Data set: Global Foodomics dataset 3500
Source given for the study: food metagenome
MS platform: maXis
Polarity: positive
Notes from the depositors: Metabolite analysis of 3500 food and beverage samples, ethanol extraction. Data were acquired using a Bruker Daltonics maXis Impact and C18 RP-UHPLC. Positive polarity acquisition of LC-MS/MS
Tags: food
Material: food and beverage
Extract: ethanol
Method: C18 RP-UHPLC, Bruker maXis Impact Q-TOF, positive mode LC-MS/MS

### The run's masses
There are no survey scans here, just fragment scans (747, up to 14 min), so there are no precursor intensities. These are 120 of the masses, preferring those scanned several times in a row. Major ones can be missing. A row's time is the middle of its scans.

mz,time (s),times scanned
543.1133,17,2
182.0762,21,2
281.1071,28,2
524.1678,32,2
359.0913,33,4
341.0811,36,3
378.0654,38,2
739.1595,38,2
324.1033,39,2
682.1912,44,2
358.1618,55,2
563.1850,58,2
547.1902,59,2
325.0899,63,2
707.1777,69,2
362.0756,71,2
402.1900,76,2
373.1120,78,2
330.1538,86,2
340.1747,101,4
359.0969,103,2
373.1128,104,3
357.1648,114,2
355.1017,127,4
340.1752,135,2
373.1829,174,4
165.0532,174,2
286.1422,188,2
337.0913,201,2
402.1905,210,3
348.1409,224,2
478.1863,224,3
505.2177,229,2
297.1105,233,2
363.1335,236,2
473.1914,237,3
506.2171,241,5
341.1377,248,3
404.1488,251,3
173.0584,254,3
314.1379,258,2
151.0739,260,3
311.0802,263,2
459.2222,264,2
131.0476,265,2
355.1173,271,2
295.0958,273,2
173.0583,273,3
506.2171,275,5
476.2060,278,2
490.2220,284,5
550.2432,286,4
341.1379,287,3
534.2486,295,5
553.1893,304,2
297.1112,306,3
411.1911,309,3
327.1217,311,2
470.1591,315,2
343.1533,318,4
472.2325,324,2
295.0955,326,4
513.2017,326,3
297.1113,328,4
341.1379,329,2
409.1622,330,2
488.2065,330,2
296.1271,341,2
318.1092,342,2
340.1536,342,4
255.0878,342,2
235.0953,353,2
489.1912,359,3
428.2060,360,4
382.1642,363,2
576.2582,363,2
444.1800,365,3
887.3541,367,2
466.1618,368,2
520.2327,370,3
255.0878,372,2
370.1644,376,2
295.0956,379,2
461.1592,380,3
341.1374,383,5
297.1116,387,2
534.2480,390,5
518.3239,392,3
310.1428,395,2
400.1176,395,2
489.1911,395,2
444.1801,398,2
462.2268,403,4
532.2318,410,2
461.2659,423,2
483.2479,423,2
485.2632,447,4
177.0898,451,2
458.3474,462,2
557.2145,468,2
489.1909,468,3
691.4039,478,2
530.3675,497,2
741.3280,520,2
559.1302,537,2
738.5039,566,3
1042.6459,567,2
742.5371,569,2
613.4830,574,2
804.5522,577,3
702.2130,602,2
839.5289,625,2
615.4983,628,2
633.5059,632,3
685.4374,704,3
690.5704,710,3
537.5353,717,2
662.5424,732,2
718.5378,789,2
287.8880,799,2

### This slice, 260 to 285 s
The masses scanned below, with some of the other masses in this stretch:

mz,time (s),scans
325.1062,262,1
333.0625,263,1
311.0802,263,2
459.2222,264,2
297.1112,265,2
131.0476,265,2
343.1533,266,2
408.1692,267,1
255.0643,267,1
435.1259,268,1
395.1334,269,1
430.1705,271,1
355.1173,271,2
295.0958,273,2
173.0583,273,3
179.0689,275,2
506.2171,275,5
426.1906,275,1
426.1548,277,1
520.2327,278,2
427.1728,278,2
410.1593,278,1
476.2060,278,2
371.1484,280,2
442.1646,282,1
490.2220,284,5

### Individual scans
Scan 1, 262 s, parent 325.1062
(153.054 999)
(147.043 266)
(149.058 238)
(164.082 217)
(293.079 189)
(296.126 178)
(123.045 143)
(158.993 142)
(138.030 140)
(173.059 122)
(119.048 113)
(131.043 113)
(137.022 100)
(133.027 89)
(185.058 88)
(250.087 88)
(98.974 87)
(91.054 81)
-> Tentative composition C19H17O5+.
Annotated peaks:
293.079: C18H13O4+
185.058: C12H9O2+
173.059: C11H9O2+
153.054: C8H9O3+
149.058: C9H9O2+
147.043: C9H7O2+
137.022: C7H5O3+
133.027: C8H5O2+
119.048: C8H7O+
91.054: C7H7+

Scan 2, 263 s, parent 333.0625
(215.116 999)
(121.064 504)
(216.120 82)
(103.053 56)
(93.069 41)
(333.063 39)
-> The ion is C12H14N4NaO4S+. Another ion of the same compound would help confirm this. Some main peaks are unassigned, so the spectrum may be mixed.

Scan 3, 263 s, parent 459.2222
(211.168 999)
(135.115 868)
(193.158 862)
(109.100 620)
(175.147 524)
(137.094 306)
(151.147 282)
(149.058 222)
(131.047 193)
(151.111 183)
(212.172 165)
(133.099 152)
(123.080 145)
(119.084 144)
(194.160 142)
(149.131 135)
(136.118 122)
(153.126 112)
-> [M+H]+ of C22H34O10; a weak lead is CC1=CC(=O)CC(C)(C)C1CCC(C)OC1OC(COC(=O)CC(=O)O)C(O)C(O)C1O or something close to it. Class: Fatty Acyls.
Annotated peaks:
211.168: C13H23O2+
193.158: C13H21O+
175.147: C13H19+
153.126: C10H17O+
151.147: C11H19+
151.111: C10H15O+
149.131: C11H17+
149.058: C9H9O2+
137.094: C9H13O+
135.115: C10H15+
133.099: C10H13+
123.080: C8H11O+
119.084: C9H11+
109.100: C8H13+

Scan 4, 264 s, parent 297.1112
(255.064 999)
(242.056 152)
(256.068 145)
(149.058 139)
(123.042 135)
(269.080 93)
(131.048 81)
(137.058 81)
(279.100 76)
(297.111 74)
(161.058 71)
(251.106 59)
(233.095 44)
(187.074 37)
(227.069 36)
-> Likely formula C18H16O4 ([M+H]+, ion C18H17O4+).
Annotated peaks:
297.111: C18H17O4+ precursor
279.100: C18H15O3+
269.080: C16H13O4+
255.064: C15H11O4+
251.106: C17H15O2+
233.095: C17H13O+
161.058: C10H9O2+
149.058: C9H9O2+
137.058: C8H9O2+

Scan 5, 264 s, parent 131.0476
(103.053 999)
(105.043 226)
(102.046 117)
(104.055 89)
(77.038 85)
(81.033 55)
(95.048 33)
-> The ion is C9H7O+.
Annotated peaks:
103.053: C8H7+
81.033: C5H5O+
77.038: C6H5+

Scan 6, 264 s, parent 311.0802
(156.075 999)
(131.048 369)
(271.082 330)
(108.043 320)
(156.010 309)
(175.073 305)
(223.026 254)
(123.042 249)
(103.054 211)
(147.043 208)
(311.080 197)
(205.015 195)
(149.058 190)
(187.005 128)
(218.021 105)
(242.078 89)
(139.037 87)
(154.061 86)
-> [M+H]+ of C12H14N4O4S, probably Sulfadimethoxine, COc1cc(NS(=O)(=O)c2ccc(N)cc2)nc(OC)n1. Class: Benzene and substituted derivatives.
Annotated peaks:
311.080: C12H15N4O4S+ precursor
223.026: C8H7N4O2S+
218.021: C6H8N3O4S+ (*S(=O)(=O)Nc1cc(OC)nc(OC)n1)
205.015: C8H5N4OS+
187.005: C7H7O4S+
156.075: C6H10N3O2+ (*Nc1cc(OC)nc(OC)n1)
156.010: C6H6NO2S+ (*S(=O)(=O)c1ccc(N)cc1)
149.058: C9H9O2+
147.043: C9H7O2+
139.037: C7H7O3+
108.043: C6H6NO+
103.054: C8H7+
Ranked candidates for C12H14N4O4S [M+H]+:
Sulfadimethoxine, COc1cc(NS(=O)(=O)c2ccc(N)cc2)nc(OC)n1 0.76
sulphamoprine, COc1cc(OC)nc(NS(=O)(=O)c2ccc(N)cc2)n1 0.13
Sulfadoxine, COc1ncnc(NS(=O)(=O)c2ccc(N)cc2)c1OC 0.07
not listed 0.04

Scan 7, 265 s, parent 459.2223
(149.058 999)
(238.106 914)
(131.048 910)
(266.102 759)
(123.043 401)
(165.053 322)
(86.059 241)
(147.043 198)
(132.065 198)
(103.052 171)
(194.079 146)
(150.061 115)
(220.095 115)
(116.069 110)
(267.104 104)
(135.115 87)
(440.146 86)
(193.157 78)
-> [M+H]+ of C22H34O10; a weak lead is CC1=CC(=O)CC(C)(C)C1CCC(C)OC1OC(COC(=O)CC(=O)O)C(O)C(O)C1O or something close to it. Class: Fatty Acyls. This scan alone may not settle the call.
Annotated peaks:
193.157: C13H21O+
165.053: C9H9O3+
149.058: C9H9O2+
147.043: C9H7O2+
135.115: C10H15+
103.052: C8H7+

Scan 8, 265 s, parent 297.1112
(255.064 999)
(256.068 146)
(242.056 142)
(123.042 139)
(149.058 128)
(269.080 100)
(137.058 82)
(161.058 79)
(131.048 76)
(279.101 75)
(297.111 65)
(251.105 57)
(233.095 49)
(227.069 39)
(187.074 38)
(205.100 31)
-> The ion is C18H17O4+.
Annotated peaks:
297.111: C18H17O4+ precursor
279.101: C18H15O3+
269.080: C16H13O4+
255.064: C15H11O4+
251.105: C17H15O2+
233.095: C17H13O+
161.058: C10H9O2+
149.058: C9H9O2+
137.058: C8H9O2+

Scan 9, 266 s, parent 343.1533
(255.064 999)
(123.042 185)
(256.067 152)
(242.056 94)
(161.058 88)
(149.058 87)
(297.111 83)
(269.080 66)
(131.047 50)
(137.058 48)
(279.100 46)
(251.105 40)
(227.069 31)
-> Tentative composition C20H23O5+.
Annotated peaks:
297.111: C18H17O4+
279.100: C18H15O3+
269.080: C16H13O4+
255.064: C15H11O4+
161.058: C10H9O2+
149.058: C9H9O2+
137.058: C8H9O2+

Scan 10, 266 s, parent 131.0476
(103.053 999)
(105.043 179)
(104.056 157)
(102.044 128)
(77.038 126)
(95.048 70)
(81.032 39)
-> The ion is C9H7O+.
Annotated peaks:
103.053: C8H7+
77.038: C6H5+

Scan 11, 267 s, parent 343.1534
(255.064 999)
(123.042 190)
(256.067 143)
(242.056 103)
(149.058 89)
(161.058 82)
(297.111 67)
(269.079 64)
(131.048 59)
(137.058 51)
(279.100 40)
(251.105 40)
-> Tentative composition C20H23O5+.
Annotated peaks:
297.111: C18H17O4+
279.100: C18H15O3+
269.079: C16H13O4+
255.064: C15H11O4+
251.105: C17H15O2+
161.058: C10H9O2+
149.058: C9H9O2+
137.058: C8H9O2+

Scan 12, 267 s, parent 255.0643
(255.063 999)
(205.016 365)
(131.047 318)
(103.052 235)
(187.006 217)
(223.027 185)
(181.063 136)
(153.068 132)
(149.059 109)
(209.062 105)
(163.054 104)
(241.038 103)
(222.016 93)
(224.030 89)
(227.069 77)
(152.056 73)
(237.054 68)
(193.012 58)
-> The ion is C15H11O4+.

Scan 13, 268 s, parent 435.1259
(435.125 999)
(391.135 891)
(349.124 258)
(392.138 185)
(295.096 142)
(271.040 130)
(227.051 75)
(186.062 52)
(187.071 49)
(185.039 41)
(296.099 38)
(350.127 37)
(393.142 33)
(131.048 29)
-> Likely formula C19H24O10 ([M+Na]+, ion C19H24NaO10+).
Annotated peaks:
435.125: C19H24NaO10+ precursor
391.135: C18H24NaO8+
185.039: C6H10NaO5+
Ranked candidates for C19H24O10 [M+Na]+:
C=CCc1ccc(OC2OC(COC(=O)CC(=O)O)C(O)C(O)C2O)c(OC)c1 0.45
not listed 0.55

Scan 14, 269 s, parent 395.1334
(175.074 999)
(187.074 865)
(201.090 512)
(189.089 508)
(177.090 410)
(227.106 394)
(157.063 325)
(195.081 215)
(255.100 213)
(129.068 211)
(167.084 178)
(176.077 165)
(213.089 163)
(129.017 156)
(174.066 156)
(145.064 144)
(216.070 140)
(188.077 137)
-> Likely formula C19H22O9 ([M+H]+, ion C19H23O9+).
Annotated peaks:
255.100: C16H15O3+
227.106: C15H15O2+
213.089: C14H13O2+
201.090: C13H13O2+
195.081: C14H11O+
189.089: C12H13O2+
187.074: C12H11O2+
177.090: C11H13O2+
175.074: C11H11O2+
167.084: C13H11+
157.063: C11H9O+
145.064: C10H9O+
129.068: C10H9+
129.017: C5H5O4+

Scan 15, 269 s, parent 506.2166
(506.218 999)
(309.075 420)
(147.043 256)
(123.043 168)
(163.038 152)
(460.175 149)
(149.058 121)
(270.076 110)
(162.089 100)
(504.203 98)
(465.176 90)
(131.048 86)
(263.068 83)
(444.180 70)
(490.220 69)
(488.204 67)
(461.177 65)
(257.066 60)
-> Likely formula C29H31NO7 ([M+H]+, ion C29H32NO7+). This scan alone may not settle the call.
Annotated peaks:
506.218: C29H32NO7+ precursor
488.204: C29H30NO6+
460.175: C27H26NO6+
444.180: C27H26NO5+
309.075: C18H13O5+
270.076: C15H12NO4+
263.068: C17H11O3+
163.038: C9H7O3+
162.089: C10H12NO+
149.058: C9H9O2+
147.043: C9H7O2+

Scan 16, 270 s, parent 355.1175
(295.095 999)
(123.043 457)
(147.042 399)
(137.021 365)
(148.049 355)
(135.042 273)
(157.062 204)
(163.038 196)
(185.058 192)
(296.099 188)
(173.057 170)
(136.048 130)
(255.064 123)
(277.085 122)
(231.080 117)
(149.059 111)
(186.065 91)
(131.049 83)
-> Likely formula C20H18O6 ([M+H]+, ion C20H19O6+).
Annotated peaks:
295.095: C18H15O4+
277.085: C18H13O3+
255.064: C15H11O4+
231.080: C17H11O+
185.058: C12H9O2+
173.057: C11H9O2+
163.038: C9H7O3+
157.062: C11H9O+
149.059: C9H9O2+
147.042: C9H7O2+
137.021: C7H5O3+
135.042: C8H7O2+
Ranked candidates for C20H18O6 [M+H]+:
Cyclokievitone, CC1(C)C=Cc2c(cc(O)c3c2OCC(c2ccc(O)cc2O)C3=O)O1 0.25
not listed 0.75

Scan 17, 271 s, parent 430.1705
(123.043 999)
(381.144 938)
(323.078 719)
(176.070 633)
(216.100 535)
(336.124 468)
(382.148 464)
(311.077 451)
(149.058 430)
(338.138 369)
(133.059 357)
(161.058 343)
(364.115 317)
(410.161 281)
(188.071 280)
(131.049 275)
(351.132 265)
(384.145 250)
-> Appears at about the same time as scan 13, and together they fit one molecule, C19H24O10, as [M+Na]+ there and [M+NH4]+ here. So this ion is probably C19H28NO10+.
Annotated peaks:
338.138: C13H24NO9+
336.124: C13H22NO9+
216.100: C13H14NO2+
188.071: C11H10NO2+
176.070: C10H10NO2+
161.058: C10H9O2+
149.058: C9H9O2+

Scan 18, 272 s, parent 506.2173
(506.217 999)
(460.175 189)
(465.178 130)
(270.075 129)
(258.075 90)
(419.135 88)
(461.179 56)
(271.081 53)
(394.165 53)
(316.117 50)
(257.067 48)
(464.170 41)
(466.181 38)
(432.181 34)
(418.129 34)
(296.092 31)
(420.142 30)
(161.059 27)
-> Likely formula C29H31NO7 ([M+H]+, ion C29H32NO7+).
Annotated peaks:
506.217: C29H32NO7+ precursor
464.170: C26H26NO7+
460.175: C27H26NO6+
432.181: C26H26NO5+
420.142: C24H22NO6+
418.129: C24H20NO6+
394.165: C23H24NO5+
316.117: C17H18NO5+
270.075: C15H12NO4+
258.075: C14H12NO4+
161.059: C10H9O2+

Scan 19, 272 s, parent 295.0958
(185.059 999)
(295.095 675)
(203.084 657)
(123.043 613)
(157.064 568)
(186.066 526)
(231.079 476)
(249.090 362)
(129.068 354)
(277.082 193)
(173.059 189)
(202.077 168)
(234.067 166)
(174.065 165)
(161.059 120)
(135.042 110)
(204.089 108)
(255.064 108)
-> The ion is C18H15O4+.
Annotated peaks:
295.095: C18H15O4+ precursor
277.082: C18H13O3+
255.064: C15H11O4+
249.090: C17H13O2+
231.079: C17H11O+
203.084: C16H11+
185.059: C12H9O2+
173.059: C11H9O2+
161.059: C10H9O2+
157.064: C11H9O+
135.042: C8H7O2+
129.068: C10H9+

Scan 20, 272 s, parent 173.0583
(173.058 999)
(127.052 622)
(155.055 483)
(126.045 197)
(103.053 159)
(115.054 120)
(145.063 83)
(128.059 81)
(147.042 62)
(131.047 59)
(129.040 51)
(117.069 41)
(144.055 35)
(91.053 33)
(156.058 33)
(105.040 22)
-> The ion is C11H9O2+.
Annotated peaks:
173.058: C11H9O2+ precursor
147.042: C9H7O2+
145.063: C10H9O+
127.052: C10H7+
117.069: C9H9+
115.054: C9H7+
103.053: C8H7+
91.053: C7H7+

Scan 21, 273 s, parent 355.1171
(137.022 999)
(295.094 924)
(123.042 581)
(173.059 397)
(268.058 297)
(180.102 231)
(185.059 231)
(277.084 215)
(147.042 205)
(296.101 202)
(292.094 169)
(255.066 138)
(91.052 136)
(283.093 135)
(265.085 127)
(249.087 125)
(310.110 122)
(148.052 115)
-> Tentative composition C20H19O6+.
Annotated peaks:
295.094: C18H15O4+
283.093: C17H15O4+
277.084: C18H13O3+
265.085: C17H13O3+
249.087: C17H13O2+
185.059: C12H9O2+
173.059: C11H9O2+
147.042: C9H7O2+
137.022: C7H5O3+
91.052: C7H7+

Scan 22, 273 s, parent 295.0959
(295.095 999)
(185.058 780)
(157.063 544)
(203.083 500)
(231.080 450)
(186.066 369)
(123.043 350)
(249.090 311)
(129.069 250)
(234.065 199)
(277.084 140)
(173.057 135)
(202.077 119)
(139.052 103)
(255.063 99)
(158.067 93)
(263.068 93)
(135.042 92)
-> The ion is C18H15O4+.
Annotated peaks:
295.095: C18H15O4+ precursor
277.084: C18H13O3+
263.068: C17H11O3+
255.063: C15H11O4+
249.090: C17H13O2+
231.080: C17H11O+
203.083: C16H11+
185.058: C12H9O2+
173.057: C11H9O2+
157.063: C11H9O+
139.052: C11H7+
135.042: C8H7O2+
129.069: C10H9+

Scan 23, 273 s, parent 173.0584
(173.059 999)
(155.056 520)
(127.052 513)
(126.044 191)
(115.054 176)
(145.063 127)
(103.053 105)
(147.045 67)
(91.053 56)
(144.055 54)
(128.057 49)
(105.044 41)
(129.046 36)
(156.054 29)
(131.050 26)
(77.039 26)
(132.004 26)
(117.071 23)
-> The ion is C11H9O2+.
Annotated peaks:
173.059: C11H9O2+ precursor
145.063: C10H9O+
127.052: C10H7+
115.054: C9H7+
103.053: C8H7+
91.053: C7H7+
77.039: C6H5+

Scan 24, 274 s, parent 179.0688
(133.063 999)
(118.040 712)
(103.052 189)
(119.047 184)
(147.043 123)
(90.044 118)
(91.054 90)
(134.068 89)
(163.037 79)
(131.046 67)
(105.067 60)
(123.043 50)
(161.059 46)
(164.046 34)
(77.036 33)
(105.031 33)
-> [M+H]+ of C10H10O3; a weak lead is 4-Methoxycinnamic acid, COc1ccc(C=CC(=O)O)cc1 or something close to it. Class: Cinnamic acids and derivatives.
Annotated peaks:
163.037: C9H7O3+
161.059: C10H9O2+
147.043: C9H7O2+
133.063: C9H9O+
119.047: C8H7O+
105.067: C8H9+
103.052: C8H7+
91.054: C7H7+
Ranked candidates for C10H10O3 [M+H]+:
4-Methoxycinnamic acid, COc1ccc(C=CC(=O)O)cc1 0.43
not listed 0.57

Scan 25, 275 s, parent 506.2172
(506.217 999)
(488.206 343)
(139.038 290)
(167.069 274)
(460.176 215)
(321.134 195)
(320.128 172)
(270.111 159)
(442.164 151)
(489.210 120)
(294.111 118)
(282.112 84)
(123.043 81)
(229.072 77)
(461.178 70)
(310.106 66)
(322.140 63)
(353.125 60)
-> Tentative composition C29H32NO7+.
Annotated peaks:
506.217: C29H32NO7+ precursor
488.206: C29H30NO6+
460.176: C27H26NO6+
442.164: C27H24NO5+
320.128: C20H18NO3+
310.106: C18H16NO4+
294.111: C18H16NO3+
282.112: C17H16NO3+
270.111: C16H16NO3+
167.069: C9H11O3+
139.038: C7H7O3+

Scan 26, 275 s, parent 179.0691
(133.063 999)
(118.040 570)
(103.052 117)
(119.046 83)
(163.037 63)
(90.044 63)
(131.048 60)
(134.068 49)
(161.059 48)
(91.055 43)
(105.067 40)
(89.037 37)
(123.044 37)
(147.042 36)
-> [M+H]+ of C10H10O3; a weak lead is 4-Methoxycinnamic acid, COc1ccc(C=CC(=O)O)cc1 or something close to it. Class: Cinnamic acids and derivatives.
Annotated peaks:
163.037: C9H7O3+
161.059: C10H9O2+
133.063: C9H9O+
103.052: C8H7+
91.055: C7H7+
Ranked candidates for C10H10O3 [M+H]+:
4-Methoxycinnamic acid, COc1ccc(C=CC(=O)O)cc1 0.44
not listed 0.56

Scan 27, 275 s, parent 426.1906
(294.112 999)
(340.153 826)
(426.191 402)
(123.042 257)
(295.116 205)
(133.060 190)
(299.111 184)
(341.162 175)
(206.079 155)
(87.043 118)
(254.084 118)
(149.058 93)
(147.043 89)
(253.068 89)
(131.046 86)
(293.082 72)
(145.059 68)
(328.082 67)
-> Fragments with one fitting formula: 87.043 C4H7O2+.

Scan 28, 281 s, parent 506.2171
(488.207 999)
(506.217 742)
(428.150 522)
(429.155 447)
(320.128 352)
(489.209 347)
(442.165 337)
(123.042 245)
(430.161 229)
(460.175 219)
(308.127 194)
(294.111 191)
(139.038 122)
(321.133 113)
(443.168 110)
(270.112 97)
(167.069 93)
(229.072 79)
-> Likely formula C29H31NO7 ([M+H]+, ion C29H32NO7+). This scan alone may not settle the call.
Annotated peaks:
506.217: C29H32NO7+ precursor
488.207: C29H30NO6+
460.175: C27H26NO6+
442.165: C27H24NO5+
430.161: C26H24NO5+
428.150: C26H22NO5+
320.128: C20H18NO3+
308.127: C19H18NO3+
294.111: C18H16NO3+
270.112: C16H16NO3+
167.069: C9H11O3+
139.038: C7H7O3+

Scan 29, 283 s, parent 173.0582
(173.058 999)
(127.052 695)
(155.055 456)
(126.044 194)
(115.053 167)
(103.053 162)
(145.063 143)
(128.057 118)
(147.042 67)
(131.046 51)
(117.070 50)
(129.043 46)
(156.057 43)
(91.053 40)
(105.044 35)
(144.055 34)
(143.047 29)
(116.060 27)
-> The ion is C11H9O2+.
Annotated peaks:
173.058: C11H9O2+ precursor
147.042: C9H7O2+
145.063: C10H9O+
143.047: C10H7O+
127.052: C10H7+
117.070: C9H9+
115.053: C9H7+
103.053: C8H7+
91.053: C7H7+

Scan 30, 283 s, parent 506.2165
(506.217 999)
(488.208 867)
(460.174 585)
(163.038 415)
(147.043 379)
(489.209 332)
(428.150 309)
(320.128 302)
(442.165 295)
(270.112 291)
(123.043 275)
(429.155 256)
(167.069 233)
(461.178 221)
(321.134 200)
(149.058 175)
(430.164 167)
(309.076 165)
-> Tentative composition C29H32NO7+.
Annotated peaks:
506.217: C29H32NO7+ precursor
460.174: C27H26NO6+
442.165: C27H24NO5+
430.164: C26H24NO5+
428.150: C26H22NO5+
320.128: C20H18NO3+
270.112: C16H16NO3+
167.069: C9H11O3+
163.038: C9H7O3+
149.058: C9H9O2+
147.043: C9H7O2+

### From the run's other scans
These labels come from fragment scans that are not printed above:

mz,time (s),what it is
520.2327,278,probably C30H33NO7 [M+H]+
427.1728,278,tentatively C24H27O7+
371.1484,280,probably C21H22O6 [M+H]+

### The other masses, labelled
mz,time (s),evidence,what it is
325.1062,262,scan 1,tentatively C19H17O5+
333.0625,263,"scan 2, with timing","probably [M+Na]+ of the molecule that gives 311.0802 (likely Sulfadimethoxine), often an added standard"
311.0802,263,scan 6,"likely Sulfadimethoxine, C12H14N4O4S [M+H]+, often an added standard"
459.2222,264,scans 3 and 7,"tentatively CC1=CC(=O)CC(C)(C)C1CCC(C)OC1OC(COC(=O)CC(=O)O)C(O)C(O)C1O or an isomer, C22H34O10 [M+H]+"
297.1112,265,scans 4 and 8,probably C18H16O4 [M+H]+
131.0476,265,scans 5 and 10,C9H7O+
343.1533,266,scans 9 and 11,tentatively C20H23O5+
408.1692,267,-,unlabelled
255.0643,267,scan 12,probably C15H11O4+
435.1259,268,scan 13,probably C19H24O10 [M+Na]+
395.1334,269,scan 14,probably C19H22O9 [M+H]+
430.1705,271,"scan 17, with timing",probably [M+NH4]+ of the molecule that gives 435.1259 (C19H24O10)
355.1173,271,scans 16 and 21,probably C20H18O6 [M+H]+
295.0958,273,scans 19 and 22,C18H15O4+
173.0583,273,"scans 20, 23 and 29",C11H9O2+
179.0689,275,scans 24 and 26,"tentatively 4-Methoxycinnamic acid or an isomer, C10H10O3 [M+H]+"
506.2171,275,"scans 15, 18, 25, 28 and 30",probably C29H31NO7 [M+H]+
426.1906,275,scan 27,unlabelled
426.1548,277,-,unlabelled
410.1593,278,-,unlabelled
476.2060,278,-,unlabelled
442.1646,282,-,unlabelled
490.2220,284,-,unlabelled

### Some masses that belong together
- At 263 s, 2 masses probably come from one molecule, likely Sulfadimethoxine (C12H14N4O4S), often an added standard: 311.0802 [M+H]+ and 333.0625 [M+Na]+.
- At 268 s, 2 masses probably come from one molecule, C19H24O10: 435.1259 [M+Na]+ and 430.1705 [M+NH4]+.